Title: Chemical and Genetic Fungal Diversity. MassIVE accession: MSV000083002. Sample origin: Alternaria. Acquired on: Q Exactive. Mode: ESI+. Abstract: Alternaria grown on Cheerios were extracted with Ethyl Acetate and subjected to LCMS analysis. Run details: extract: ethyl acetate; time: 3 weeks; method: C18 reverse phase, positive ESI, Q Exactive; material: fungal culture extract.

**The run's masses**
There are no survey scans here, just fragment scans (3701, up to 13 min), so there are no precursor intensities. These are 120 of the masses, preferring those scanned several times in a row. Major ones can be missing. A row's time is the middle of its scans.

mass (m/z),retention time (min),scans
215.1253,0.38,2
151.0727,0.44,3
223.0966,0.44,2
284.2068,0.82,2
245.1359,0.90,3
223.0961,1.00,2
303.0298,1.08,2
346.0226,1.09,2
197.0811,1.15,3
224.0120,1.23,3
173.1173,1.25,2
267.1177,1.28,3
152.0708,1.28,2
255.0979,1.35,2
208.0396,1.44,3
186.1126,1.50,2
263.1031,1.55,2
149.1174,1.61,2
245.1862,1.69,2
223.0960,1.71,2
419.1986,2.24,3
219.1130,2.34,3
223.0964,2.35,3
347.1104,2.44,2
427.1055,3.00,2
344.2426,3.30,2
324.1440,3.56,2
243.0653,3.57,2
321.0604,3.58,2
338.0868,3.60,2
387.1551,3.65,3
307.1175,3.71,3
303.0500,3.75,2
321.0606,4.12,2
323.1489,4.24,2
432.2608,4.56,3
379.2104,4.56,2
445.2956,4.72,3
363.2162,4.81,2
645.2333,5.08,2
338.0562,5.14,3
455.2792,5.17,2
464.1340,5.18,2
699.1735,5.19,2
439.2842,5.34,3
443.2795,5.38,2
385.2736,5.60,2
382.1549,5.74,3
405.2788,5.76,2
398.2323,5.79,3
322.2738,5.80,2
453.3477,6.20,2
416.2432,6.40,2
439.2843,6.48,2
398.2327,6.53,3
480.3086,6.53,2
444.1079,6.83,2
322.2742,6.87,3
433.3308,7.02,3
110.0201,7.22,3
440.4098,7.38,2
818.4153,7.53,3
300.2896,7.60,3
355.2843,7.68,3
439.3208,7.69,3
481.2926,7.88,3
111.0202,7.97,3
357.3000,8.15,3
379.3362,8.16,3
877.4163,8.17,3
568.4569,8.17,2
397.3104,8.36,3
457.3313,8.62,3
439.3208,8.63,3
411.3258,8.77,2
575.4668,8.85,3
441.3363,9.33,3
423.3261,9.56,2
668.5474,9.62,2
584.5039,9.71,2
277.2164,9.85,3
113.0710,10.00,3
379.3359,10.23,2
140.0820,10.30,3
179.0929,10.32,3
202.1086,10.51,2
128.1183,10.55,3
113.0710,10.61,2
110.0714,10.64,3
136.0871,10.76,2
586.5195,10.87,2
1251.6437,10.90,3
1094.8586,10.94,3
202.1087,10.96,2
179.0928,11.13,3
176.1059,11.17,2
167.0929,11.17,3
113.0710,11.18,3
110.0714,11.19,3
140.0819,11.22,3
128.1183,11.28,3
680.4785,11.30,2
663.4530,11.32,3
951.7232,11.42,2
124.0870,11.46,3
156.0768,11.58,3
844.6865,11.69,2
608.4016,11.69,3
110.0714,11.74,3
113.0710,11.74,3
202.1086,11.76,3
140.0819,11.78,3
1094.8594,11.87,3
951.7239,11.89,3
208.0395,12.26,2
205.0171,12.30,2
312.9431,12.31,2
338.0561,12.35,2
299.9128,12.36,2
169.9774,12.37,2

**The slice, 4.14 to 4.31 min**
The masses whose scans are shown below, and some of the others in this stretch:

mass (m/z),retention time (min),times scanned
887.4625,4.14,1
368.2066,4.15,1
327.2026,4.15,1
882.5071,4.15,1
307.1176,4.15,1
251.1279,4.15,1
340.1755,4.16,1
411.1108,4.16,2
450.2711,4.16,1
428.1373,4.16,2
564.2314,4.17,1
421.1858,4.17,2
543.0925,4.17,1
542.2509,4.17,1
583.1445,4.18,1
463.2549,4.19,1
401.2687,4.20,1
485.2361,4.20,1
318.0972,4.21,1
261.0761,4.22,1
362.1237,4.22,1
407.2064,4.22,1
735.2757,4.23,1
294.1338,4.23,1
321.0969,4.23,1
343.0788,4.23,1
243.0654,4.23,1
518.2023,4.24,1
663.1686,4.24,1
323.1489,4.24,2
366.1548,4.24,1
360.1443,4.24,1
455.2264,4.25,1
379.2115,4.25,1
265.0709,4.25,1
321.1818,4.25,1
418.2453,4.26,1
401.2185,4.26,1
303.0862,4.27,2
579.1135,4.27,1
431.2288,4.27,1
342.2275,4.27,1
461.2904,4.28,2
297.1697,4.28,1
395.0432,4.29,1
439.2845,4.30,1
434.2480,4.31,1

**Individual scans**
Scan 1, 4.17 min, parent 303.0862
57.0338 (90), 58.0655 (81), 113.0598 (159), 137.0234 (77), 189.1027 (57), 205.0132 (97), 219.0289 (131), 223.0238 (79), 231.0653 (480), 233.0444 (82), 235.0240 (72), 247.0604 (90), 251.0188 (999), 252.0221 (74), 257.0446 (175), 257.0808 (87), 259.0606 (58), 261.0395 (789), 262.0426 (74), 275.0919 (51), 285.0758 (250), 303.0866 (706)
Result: Composition C16H15O6+; not identified further. Estimated probability 0.99.
Peaks: 57.0338 C3H5O+ | 113.0598 C6H9O2+ loss of C10H6O4 | 137.0234 C7H5O3+ loss of C9H10O3 | 219.0289 C11H7O5+ loss of C5H8O | 223.0238 C10H7O6+ loss of C6H8 | 231.0653 C13H11O4+ loss of C3H4O2 | 233.0444 C12H9O5+ loss of C4H6O | 235.0240 C11H7O6+ loss of C5H8 | 247.0604 C13H11O5+ loss of C3H4O | 257.0446 C14H9O5+ loss of C2H6O | 257.0808 C15H13O4+ loss of CH2O2 | 259.0606 C14H11O5+ loss of C2H4O | 261.0395 C13H9O6+ loss of C3H6 | 275.0919 C15H15O5+ loss of CO | 285.0758 C16H13O5+ loss of H2O | 303.0866 precursor

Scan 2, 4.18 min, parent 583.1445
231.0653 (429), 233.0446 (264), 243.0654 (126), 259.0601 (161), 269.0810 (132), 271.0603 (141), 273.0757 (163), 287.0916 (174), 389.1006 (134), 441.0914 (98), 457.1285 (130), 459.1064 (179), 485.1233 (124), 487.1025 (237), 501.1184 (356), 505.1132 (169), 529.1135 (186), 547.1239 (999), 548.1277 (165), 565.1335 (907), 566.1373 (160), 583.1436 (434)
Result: Composition C29H27O13+; not identified further. Estimated probability 0.99.
Peaks: 231.0653 C13H11O4+ | 233.0446 C12H9O5+ | 243.0654 C14H11O4+ | 259.0601 C14H11O5+ | 269.0810 C16H13O4+ | 271.0603 C15H11O5+ | 273.0757 C15H13O5+ | 287.0916 C16H15O5+ | 457.1285 C27H21O7+ loss of C2H6O6 | 459.1064 C26H19O8+ loss of C3H8O5 | 485.1233 C28H21O8+ | 487.1025 C27H19O9+ | 501.1184 C28H21O9+ | 505.1132 C27H21O10+ loss of C2H6O3 | 529.1135 C29H21O10+ loss of 3 H2O | 547.1239 C29H23O11+ loss of 2 H2O | 565.1335 C29H25O12+ loss of H2O | 583.1436 precursor

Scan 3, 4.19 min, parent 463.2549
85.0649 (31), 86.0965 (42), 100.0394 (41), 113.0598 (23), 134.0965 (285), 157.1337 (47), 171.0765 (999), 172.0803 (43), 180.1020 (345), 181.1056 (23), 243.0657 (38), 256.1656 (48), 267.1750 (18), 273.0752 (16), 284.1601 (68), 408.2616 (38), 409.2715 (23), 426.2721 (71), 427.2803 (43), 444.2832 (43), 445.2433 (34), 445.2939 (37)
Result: Ion C23H35N4O6+, likely [M+H]+ of C23H34N4O6; structure open. Estimated probability 0.96. Likely class: Carboxylic acids and derivatives.
Peaks: 86.0965 C5H12N+ | 100.0394 C4H6NO2+ | 134.0965 C9H12N+ | 157.1337 C8H17N2O+ | 171.0765 C7H11N2O3+ | 180.1020 C10H14NO2+ | 256.1656 C12H22N3O3+ | 284.1601 C13H22N3O4+ loss of C10H13NO2

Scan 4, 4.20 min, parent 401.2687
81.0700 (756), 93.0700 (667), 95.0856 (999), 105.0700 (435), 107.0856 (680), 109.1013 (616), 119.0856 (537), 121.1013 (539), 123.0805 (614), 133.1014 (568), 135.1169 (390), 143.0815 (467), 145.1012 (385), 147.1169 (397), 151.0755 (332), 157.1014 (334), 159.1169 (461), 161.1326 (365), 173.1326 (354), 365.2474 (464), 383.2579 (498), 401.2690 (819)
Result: Composition C25H37O4+; not identified further. Estimated probability 1.00.
Peaks: 81.0700 C6H9+ | 93.0700 C7H9+ | 95.0856 C7H11+ | 105.0700 C8H9+ | 107.0856 C8H11+ | 109.1013 C8H13+ | 119.0856 C9H11+ | 123.0805 C8H11O+ | 133.1014 C10H13+ | 135.1169 C10H15+ | 145.1012 C11H13+ | 147.1169 C11H15+ | 151.0755 C9H11O2+ | 157.1014 C12H13+ | 159.1169 C12H15+ | 161.1326 C12H17+ | 173.1326 C13H17+ | 365.2474 C25H33O2+ loss of 2 H2O | 383.2579 C25H35O3+ loss of H2O | 401.2690 precursor

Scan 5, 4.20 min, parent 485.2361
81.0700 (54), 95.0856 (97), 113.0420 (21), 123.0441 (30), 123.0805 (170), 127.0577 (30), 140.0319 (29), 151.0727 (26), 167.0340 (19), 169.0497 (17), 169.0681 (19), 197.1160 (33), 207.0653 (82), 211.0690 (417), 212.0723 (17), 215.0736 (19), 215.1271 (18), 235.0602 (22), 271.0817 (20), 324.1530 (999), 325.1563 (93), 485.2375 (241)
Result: Appears at about the same time as scan 3, and together they fit one molecule, C23H34N4O6, as [M+H]+ there and [M+Na]+ here. Going by this scan only: Small ions: 123.0805 C8H11O+, 95.0856 C7H11+, 81.0700 C6H9+.

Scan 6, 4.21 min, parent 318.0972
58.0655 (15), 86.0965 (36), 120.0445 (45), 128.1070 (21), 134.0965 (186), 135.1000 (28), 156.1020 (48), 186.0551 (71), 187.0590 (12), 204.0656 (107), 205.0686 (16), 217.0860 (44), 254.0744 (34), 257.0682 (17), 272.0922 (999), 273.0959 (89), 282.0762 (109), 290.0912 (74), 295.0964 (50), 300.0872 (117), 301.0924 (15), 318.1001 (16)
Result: Ion C16H16NO6+, likely [M+H]+ of C16H15NO6; structure open. Estimated probability 0.91.
Peaks: 120.0445 C7H6NO+ loss of C9H10O5 | 134.0965 C9H12N+ loss of C7H4O6 | 186.0551 C11H8NO2+ loss of C5H8O4 | 204.0656 C11H10NO3+ loss of C5H6O3 | 217.0860 C13H13O3+ loss of C3H3NO3 | 272.0922 C15H14NO4+ loss of CH2O2 | 282.0762 C16H12NO4+ loss of 2 H2O | 300.0872 C16H14NO5+ loss of H2O | 318.1001 precursor

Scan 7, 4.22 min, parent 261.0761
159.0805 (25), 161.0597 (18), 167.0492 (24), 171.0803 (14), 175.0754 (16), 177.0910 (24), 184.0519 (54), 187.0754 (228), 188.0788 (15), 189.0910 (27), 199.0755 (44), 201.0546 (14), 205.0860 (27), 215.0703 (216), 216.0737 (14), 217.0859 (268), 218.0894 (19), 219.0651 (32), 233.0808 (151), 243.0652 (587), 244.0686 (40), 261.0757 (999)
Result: Composition C14H13O5+; not identified further. Possibly formed in the source. Estimated probability 1.00.
Peaks: 159.0805 C11H11O+ loss of C3H2O4 | 167.0492 C12H7O+ loss of C2H6O4 | 177.0910 C11H13O2+ loss of C3O3 | 187.0754 C12H11O2+ loss of C2H2O3 | 189.0910 C12H13O2+ loss of C2O3 | 199.0755 C13H11O2+ loss of CH2O3 | 205.0860 C12H13O3+ loss of C2O2 | 215.0703 C13H11O3+ loss of CH2O2 | 217.0859 C13H13O3+ loss of CO2 | 219.0651 C12H11O4+ loss of C2H2O | 233.0808 C13H13O4+ loss of CO | 243.0652 C14H11O4+ loss of H2O | 261.0757 precursor

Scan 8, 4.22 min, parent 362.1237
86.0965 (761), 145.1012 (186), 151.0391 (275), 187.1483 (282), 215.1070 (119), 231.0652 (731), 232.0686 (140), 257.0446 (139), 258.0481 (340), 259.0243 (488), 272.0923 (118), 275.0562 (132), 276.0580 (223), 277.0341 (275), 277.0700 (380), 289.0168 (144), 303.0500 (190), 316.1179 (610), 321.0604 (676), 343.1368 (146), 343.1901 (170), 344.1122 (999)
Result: Ion C18H20NO7+, likely [M+H]+ of C18H19NO7; structure open. Estimated probability 0.90.
Peaks: 86.0965 C5H12N+ | 145.1012 C11H13+ | 151.0391 C8H7O3+ | 215.1070 C14H15O2+ loss of C4H5NO5 | 231.0652 C13H11O4+ loss of C5H9NO3 | 257.0446 C14H9O5+ loss of C4H11NO2 | 259.0243 C13H7O6+ loss of C5H13NO | 272.0923 C15H14NO4+ loss of C3H6O3 | 277.0341 C13H9O7+ loss of C5H11N | 277.0700 C14H13O6+ loss of C4H7NO | 303.0500 C15H11O7+ loss of C3H9N | 316.1179 C17H18NO5+ loss of CH2O2 | 344.1122 C18H18NO6+ loss of H2O

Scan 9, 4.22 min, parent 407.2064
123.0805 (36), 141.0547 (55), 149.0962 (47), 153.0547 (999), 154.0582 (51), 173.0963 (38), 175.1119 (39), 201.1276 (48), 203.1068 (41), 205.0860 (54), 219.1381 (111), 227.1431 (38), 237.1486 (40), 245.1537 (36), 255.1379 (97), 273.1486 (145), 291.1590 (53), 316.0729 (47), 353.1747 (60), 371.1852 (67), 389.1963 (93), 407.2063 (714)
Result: Ion C22H31O7+, likely [M+H]+ of C22H30O7; structure open. Estimated probability 0.95.
Peaks: 141.0547 C7H9O3+ | 149.0962 C10H13O+ | 153.0547 C8H9O3+ | 201.1276 C14H17O+ | 203.1068 C13H15O2+ | 205.0860 C12H13O3+ | 219.1381 C14H19O2+ loss of C8H12O5 | 237.1486 C14H21O3+ loss of C8H10O4 | 255.1379 C17H19O2+ loss of C5H12O5 | 273.1486 C17H21O3+ loss of C5H10O4 | 291.1590 C17H23O4+ loss of C5H8O3 | 353.1747 C22H25O4+ loss of 3 H2O | 371.1852 C22H27O5+ loss of 2 H2O | 389.1963 C22H29O6+ loss of H2O | 407.2063 precursor

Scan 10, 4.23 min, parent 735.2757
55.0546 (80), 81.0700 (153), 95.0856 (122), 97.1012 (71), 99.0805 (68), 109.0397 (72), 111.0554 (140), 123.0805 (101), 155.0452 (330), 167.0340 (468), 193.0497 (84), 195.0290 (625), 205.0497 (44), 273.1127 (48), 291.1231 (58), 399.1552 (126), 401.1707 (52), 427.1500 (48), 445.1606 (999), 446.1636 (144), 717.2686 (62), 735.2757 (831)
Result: Tentative formulas, best first: C38H43N2O13+, score 0.67. Top candidate: [M+H]+ of C38H42N2O13. Under C38H43N2O13+: fragment formulas: 445.1606 C22H25N2O8+, 427.1500 C22H23N2O7+, 401.1707 C21H25N2O6+, 399.1552 C21H23N2O6+, 291.1231 C16H19O5+, 273.1127 C16H17O4+, 205.0497 C11H9O4+, 195.0290 C9H7O5+, 193.0497 C10H9O4+, 167.0340 C8H7O4+, 155.0452 C6H7N2O3+, 123.0805 C8H11O+, 111.0554 C5H7N2O+, 109.0397 C5H5N2O+, 99.0805 C6H11O+, 97.1012 C7H13+, 95.0856 C7H11+, 81.0700 C6H9+, 55.0546 C4H7+.

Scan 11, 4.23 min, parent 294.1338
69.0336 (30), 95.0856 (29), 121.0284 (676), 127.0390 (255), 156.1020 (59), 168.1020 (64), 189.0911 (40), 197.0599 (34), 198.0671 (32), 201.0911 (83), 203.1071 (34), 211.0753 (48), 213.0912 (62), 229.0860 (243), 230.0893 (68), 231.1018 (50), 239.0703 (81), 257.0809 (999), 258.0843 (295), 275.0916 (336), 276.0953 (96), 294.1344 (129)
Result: Best ion formula, uncertain: C15H20NO5+. Some main peaks are unassigned, so the spectrum may be mixed.

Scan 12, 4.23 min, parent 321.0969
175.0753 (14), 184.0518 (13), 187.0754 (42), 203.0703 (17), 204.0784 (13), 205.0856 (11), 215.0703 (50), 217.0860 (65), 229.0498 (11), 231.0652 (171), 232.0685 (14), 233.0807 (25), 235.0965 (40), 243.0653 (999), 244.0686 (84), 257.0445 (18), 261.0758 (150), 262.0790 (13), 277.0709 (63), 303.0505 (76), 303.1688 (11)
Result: Ion C16H17O7+, likely [M+H]+ of C16H16O7; structure open. Estimated probability 0.97.
Peaks: 187.0754 C12H11O2+ loss of C4H6O5 | 215.0703 C13H11O3+ loss of C3H6O4 | 217.0860 C13H13O3+ loss of C3H4O4 | 231.0652 C13H11O4+ loss of C3H6O3 | 235.0965 C13H15O4+ loss of C3H2O3 | 243.0653 C14H11O4+ loss of C2H6O3 | 261.0758 C14H13O5+ loss of C2H4O2 | 277.0709 C14H13O6+ loss of C2H4O

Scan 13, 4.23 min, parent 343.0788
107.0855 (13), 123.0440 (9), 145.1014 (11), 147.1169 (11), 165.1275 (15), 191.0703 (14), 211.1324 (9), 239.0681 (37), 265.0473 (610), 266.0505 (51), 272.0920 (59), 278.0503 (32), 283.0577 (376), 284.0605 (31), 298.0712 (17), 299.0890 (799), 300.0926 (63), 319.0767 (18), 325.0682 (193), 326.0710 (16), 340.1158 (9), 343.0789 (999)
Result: Appears at about the same time as scan 12, and together they fit one molecule, C16H16O7, as [M+H]+ there and [M+Na]+ here. So this ion is probably C16H16NaO7+.
Peaks: 239.0681 C13H12NaO3+ loss of C3H4O4 | 265.0473 C14H10NaO4+ loss of C2H6O3 | 283.0577 C14H12NaO5+ loss of C2H4O2 | 299.0890 C15H16NaO5+ loss of CO2 | 325.0682 C16H14NaO6+ loss of H2O | 343.0789 precursor

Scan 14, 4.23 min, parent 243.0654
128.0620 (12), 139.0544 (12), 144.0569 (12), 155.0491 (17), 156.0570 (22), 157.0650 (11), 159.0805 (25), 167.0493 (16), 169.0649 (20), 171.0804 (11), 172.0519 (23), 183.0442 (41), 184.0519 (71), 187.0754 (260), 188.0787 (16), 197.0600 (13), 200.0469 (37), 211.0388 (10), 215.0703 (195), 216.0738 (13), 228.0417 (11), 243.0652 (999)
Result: Composition C14H11O4+; not identified further. Estimated probability 1.00.
Peaks: 139.0544 C11H7+ loss of C3H4O4 | 155.0491 C11H7O+ loss of C3H4O3 | 157.0650 C11H9O+ loss of C3H2O3 | 159.0805 C11H11O+ loss of C3O3 | 167.0493 C12H7O+ loss of C2H4O3 | 169.0649 C12H9O+ loss of C2H2O3 | 171.0804 C12H11O+ loss of C2O3 | 183.0442 C12H7O2+ loss of C2H4O2 | 184.0519 C12H8O2+• | 187.0754 C12H11O2+ loss of C2O2 | 197.0600 C13H9O2+ loss of CH2O2 | 200.0469 C12H8O3+• | 215.0703 C13H11O3+ loss of CO | 243.0652 precursor

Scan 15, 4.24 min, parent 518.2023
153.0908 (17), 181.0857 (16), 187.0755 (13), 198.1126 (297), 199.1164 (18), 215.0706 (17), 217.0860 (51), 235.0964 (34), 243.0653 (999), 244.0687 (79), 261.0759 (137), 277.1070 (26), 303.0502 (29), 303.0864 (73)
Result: Formula only (level 4): ion C26H32NO10+; adduct uncertain.
Peaks: 198.1126 C10H16NO3+ | 217.0860 C13H13O3+ | 243.0653 C14H11O4+ | 261.0759 C14H13O5+ | 303.0864 C16H15O6+

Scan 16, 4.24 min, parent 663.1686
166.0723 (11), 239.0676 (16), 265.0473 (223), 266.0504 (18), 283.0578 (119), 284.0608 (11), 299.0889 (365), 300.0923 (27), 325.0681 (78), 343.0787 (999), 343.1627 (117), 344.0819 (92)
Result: Comes out with scan 12, and together they fit one molecule, C16H16O7, as [M+H]+ there and [2M+Na]+ here. That would make the ion C32H32NaO14+.
Peaks: 265.0473 C14H10NaO4+ | 283.0578 C14H12NaO5+ | 299.0889 C15H16NaO5+ | 325.0681 C16H14NaO6+ | 343.0787 C16H16NaO7+

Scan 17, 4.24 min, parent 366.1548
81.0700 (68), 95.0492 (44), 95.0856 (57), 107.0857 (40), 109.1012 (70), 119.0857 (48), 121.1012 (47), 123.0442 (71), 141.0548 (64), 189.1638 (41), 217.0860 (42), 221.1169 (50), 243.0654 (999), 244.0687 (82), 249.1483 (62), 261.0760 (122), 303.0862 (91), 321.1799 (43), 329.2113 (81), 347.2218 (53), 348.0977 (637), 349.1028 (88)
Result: Best ion formula, uncertain: C18H24NO7+. Some main peaks are unassigned, so the spectrum may be mixed.

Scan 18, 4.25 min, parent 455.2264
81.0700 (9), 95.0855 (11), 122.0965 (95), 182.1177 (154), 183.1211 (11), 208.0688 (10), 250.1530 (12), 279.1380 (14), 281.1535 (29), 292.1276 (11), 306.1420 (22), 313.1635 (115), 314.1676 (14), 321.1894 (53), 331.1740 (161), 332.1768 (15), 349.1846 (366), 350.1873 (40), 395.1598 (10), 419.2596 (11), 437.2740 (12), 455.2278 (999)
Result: Ion C22H32N4NaO5+, likely [M+Na]+ of C22H32N4O5; structure open. Estimated probability 0.80.
Ranked candidates for C22H32N4O5 [M+Na]+: 51% CC(C)CC1NC(=O)C(C)N(C)C(=O)CNC(=O)C(C(O)c2ccccc2)N(C)C1=O | 49% none of these
Peaks: 122.0965 C8H12N+ | 182.1177 C10H16NO2+ | 281.1535 C19H21O2+ loss of C3H11N4NaO3 | 306.1420 C13H21N3NaO4+ loss of C9H11NO | 313.1635 C15H22N4NaO2+ loss of C7H10O3 | 321.1894 C14H26N4NaO3+ loss of C8H6O2 | 331.1740 C15H24N4NaO3+ loss of C7H8O2 | 349.1846 C15H26N4NaO4+ loss of C7H6O | 455.2278 precursor

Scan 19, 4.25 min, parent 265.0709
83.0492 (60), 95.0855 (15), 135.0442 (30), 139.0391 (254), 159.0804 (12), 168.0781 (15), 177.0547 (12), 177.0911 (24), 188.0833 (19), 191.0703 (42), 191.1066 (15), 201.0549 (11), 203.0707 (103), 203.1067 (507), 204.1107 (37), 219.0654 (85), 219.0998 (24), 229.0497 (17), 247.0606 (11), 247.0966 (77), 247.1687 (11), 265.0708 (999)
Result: Ion C13H13O6+, likely [M+H]+ of C13H12O6; structure open.

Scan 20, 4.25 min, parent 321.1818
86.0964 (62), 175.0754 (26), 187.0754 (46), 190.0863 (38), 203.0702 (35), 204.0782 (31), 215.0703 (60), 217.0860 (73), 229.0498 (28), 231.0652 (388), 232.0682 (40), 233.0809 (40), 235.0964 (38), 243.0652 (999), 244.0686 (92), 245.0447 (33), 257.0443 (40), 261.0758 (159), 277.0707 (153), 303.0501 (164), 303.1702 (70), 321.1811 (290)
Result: Best ion formula, uncertain: C17H25N2O4+. A better scan would help confirm this. Some main peaks are unassigned, so the spectrum may be mixed.

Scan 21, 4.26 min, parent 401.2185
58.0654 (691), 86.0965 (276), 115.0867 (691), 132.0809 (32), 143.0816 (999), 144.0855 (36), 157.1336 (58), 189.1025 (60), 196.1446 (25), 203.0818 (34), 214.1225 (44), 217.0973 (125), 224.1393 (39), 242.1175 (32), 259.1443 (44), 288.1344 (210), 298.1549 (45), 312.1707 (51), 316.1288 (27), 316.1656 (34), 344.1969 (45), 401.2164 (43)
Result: [M+H]+ of C21H28N4O4; a weak lead is CC(C)CC1NC(=O)C(C)N(C)C(=O)CNC(=O)C(=Cc2ccccc2)NC1=O or something close to it. Estimated probability 0.51.
Ranked candidates for C21H28N4O4 [M+H]+: 28% CC(C)CC1NC(=O)C(C)N(C)C(=O)CNC(=O)C(=Cc2ccccc2)NC1=O | 72% none of these
Peaks: 58.0654 C3H8N+ | 86.0965 C5H12N+ | 115.0867 C5H11N2O+ | 143.0816 C6H11N2O2+ | 157.1336 C8H17N2O+ | 189.1025 C11H13N2O+ | 214.1225 C14H16NO+ loss of C7H13N3O3 | 217.0973 C12H13N2O2+ loss of C9H16N2O2 | 259.1443 C15H19N2O2+ loss of C6H10N2O2 | 288.1344 C15H18N3O3+ loss of C6H11NO | 298.1549 C17H20N3O2+ loss of C4H9NO2 | 312.1707 C18H22N3O2+ loss of C3H7NO2 | 344.1969 C19H26N3O3+ loss of C2H3NO | 401.2164 precursor

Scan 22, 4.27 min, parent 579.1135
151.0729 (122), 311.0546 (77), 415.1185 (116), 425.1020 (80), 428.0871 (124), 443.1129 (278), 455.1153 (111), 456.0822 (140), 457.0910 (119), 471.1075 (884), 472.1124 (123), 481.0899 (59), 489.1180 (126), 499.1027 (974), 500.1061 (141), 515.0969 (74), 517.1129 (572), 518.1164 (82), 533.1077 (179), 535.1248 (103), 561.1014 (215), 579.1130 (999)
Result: Ion C29H23O13+, likely [M+H]+ of C29H22O13; structure open. Estimated probability 0.91.
Peaks: 311.0546 C17H11O6+ | 415.1185 C25H19O6+ loss of C4H4O7 | 425.1020 C26H17O6+ loss of C3H6O7 | 443.1129 C26H19O7+ loss of C3H4O6 | 457.0910 C26H17O8+ loss of C3H6O5 | 471.1075 C27H19O8+ loss of C2H4O5 | 489.1180 C27H21O9+ loss of C2H2O4 | 499.1027 C28H19O9+ loss of CH4O4 | 515.0969 C28H19O10+ loss of CH2O2 + H2O | 517.1129 C28H21O10+ loss of CH2O3 | 533.1077 C28H21O11+ loss of CH2O2 | 535.1248 C28H23O11+ loss of CO2 | 561.1014 C29H21O12+ loss of H2O | 579.1130 precursor

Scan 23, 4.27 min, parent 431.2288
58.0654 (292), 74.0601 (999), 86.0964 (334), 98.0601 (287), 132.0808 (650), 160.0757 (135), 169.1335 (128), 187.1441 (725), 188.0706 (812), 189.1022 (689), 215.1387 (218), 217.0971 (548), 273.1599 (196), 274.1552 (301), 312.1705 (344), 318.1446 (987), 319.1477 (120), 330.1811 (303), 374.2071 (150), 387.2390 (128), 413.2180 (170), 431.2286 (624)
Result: [M+H]+ of C22H30N4O5; a weak lead is CC(C)CC1NC(=O)C(CO)N(C)C(=O)CNC(=O)C(=Cc2ccccc2)N(C)C1=O or something close to it. Estimated probability 0.52. Likely class: Carboxylic acids and derivatives.
Ranked candidates for C22H30N4O5 [M+H]+: 38% CC(C)CC1NC(=O)C(CO)N(C)C(=O)CNC(=O)C(=Cc2ccccc2)N(C)C1=O | 3% CCC(C)C1NC(=O)C(CO)N(C)C(=O)CNC(=O)C(=Cc2ccccc2)N(C)C1=O (in silico) | 59% none of these
Peaks: 58.0654 C3H8N+ | 74.0601 C3H8NO+ | 86.0964 C5H12N+ | 98.0601 C5H8NO+ | 132.0808 C9H10N+ | 160.0757 C10H10NO+ | 169.1335 C9H17N2O+ | 187.1441 C9H19N2O2+ | 188.0706 C11H10NO2+ | 189.1022 C11H13N2O+ | 215.1387 C10H19N2O3+ | 217.0971 C12H13N2O2+ | 273.1599 C16H21N2O2+ loss of C6H10N2O3 | 274.1552 C15H20N3O2+ loss of C7H11NO3 | 312.1705 C18H22N3O2+ loss of C4H9NO3 | 318.1446 C16H20N3O4+ loss of C6H11NO | 330.1811 C18H24N3O3+ loss of C4H7NO2 | 374.2071 C20H28N3O4+ loss of C2H3NO | 387.2390 C21H31N4O3+ loss of CO2 | 413.2180 C22H29N4O4+ loss of H2O | 431.2286 precursor

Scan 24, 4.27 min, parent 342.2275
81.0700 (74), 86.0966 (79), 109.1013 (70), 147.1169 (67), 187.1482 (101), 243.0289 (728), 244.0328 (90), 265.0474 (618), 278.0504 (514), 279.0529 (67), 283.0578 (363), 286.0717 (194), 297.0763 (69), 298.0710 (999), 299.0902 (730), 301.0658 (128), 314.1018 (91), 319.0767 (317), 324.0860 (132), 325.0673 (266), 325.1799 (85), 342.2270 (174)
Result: Composition C18H32NO5+; not identified further. A better scan would help confirm this.

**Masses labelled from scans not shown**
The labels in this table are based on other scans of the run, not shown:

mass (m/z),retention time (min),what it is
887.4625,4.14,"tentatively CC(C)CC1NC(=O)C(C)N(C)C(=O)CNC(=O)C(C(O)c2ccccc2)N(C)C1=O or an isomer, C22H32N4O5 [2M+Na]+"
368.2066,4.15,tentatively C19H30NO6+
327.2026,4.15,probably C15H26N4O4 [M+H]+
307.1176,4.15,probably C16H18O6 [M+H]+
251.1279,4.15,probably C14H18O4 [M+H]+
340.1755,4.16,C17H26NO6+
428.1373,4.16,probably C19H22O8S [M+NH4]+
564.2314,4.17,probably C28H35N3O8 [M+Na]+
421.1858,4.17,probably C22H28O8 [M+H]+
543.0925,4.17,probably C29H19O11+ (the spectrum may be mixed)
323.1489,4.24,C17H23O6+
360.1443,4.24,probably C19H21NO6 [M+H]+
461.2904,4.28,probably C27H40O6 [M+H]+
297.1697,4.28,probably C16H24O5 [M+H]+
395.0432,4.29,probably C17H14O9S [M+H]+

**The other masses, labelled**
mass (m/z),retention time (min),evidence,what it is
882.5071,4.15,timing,probably [2M+NH4]+ of the molecule that gives 887.4625 (C22H32N4O5)
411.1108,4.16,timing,probably [M+H]+ of the molecule that gives 428.1373 (C19H22O8S)
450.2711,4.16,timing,probably [M+NH4]+ of the molecule that gives 887.4625 (C22H32N4O5)
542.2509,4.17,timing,probably [M+H]+ of the molecule that gives 564.2314 (C28H35N3O8)
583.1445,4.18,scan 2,C29H27O13+
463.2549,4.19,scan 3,probably C23H34N4O6 [M+H]+
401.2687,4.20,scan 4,C25H37O4+
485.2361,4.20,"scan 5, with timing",probably [M+Na]+ of the molecule that gives 463.2549 (C23H34N4O6)
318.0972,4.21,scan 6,probably C16H15NO6 [M+H]+
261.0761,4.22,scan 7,C14H13O5+
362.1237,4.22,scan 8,probably C18H19NO7 [M+H]+
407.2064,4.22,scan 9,probably C22H30O7 [M+H]+
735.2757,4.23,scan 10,unassigned
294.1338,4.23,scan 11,tentatively C15H20NO5+ (the spectrum may be mixed)
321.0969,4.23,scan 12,probably C16H16O7 [M+H]+
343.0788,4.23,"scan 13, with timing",probably [M+Na]+ of the molecule that gives 321.0969 (C16H16O7)
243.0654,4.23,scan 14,C14H11O4+
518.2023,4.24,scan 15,C26H32NO10+
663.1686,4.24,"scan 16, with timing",probably [2M+Na]+ of the molecule that gives 321.0969 (C16H16O7)
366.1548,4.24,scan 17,tentatively C18H24NO7+ (the spectrum may be mixed)
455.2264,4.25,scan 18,probably C22H32N4O5 [M+Na]+
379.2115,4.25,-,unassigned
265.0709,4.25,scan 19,probably C13H12O6 [M+H]+
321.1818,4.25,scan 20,tentatively C17H25N2O4+ (the spectrum may be mixed)
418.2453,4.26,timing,probably [M+NH4]+ of the molecule that gives 401.2185 (C21H28N4O4)
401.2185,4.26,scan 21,"tentatively CC(C)CC1NC(=O)C(C)N(C)C(=O)CNC(=O)C(=Cc2ccccc2)NC1=O or an isomer, C21H28N4O4 [M+H]+"
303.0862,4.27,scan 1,C16H15O6+
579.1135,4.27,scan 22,probably C29H22O13 [M+H]+
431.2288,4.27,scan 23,"tentatively CC(C)CC1NC(=O)C(CO)N(C)C(=O)CNC(=O)C(=Cc2ccccc2)N(C)C1=O or an isomer, C22H30N4O5 [M+H]+"
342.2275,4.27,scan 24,probably C18H32NO5+
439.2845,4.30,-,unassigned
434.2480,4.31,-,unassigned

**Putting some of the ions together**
- At 4.14 min, 3 masses probably come from one molecule, tentatively CC(C)CC1NC(=O)C(C)N(C)C(=O)CNC(=O)C(C(O)c2ccccc2)N(C)C1=O or an isomer (C22H32N4O5): 887.4625 [2M+Na]+, 450.2711 [M+NH4]+ and 882.5071 [2M+NH4]+.
- At 4.16 min, 2 masses probably come from one molecule, C19H22O8S: 428.1373 [M+NH4]+ and 411.1108 [M+H]+.
- At 4.17 min, 2 masses probably come from one molecule, C28H35N3O8: 564.2314 [M+Na]+ and 542.2509 [M+H]+.
- At 4.19 min, 2 masses probably come from one molecule, C23H34N4O6: 463.2549 [M+H]+ and 485.2361 [M+Na]+.
- At 4.23 min, 3 masses probably come from one molecule, C16H16O7: 321.0969 [M+H]+, 343.0788 [M+Na]+ and 663.1686 [2M+Na]+.
- At 4.26 min, 2 masses probably come from one molecule, tentatively CC(C)CC1NC(=O)C(C)N(C)C(=O)CNC(=O)C(=Cc2ccccc2)NC1=O or an isomer (C21H28N4O4): 401.2185 [M+H]+ and 418.2453 [M+NH4]+.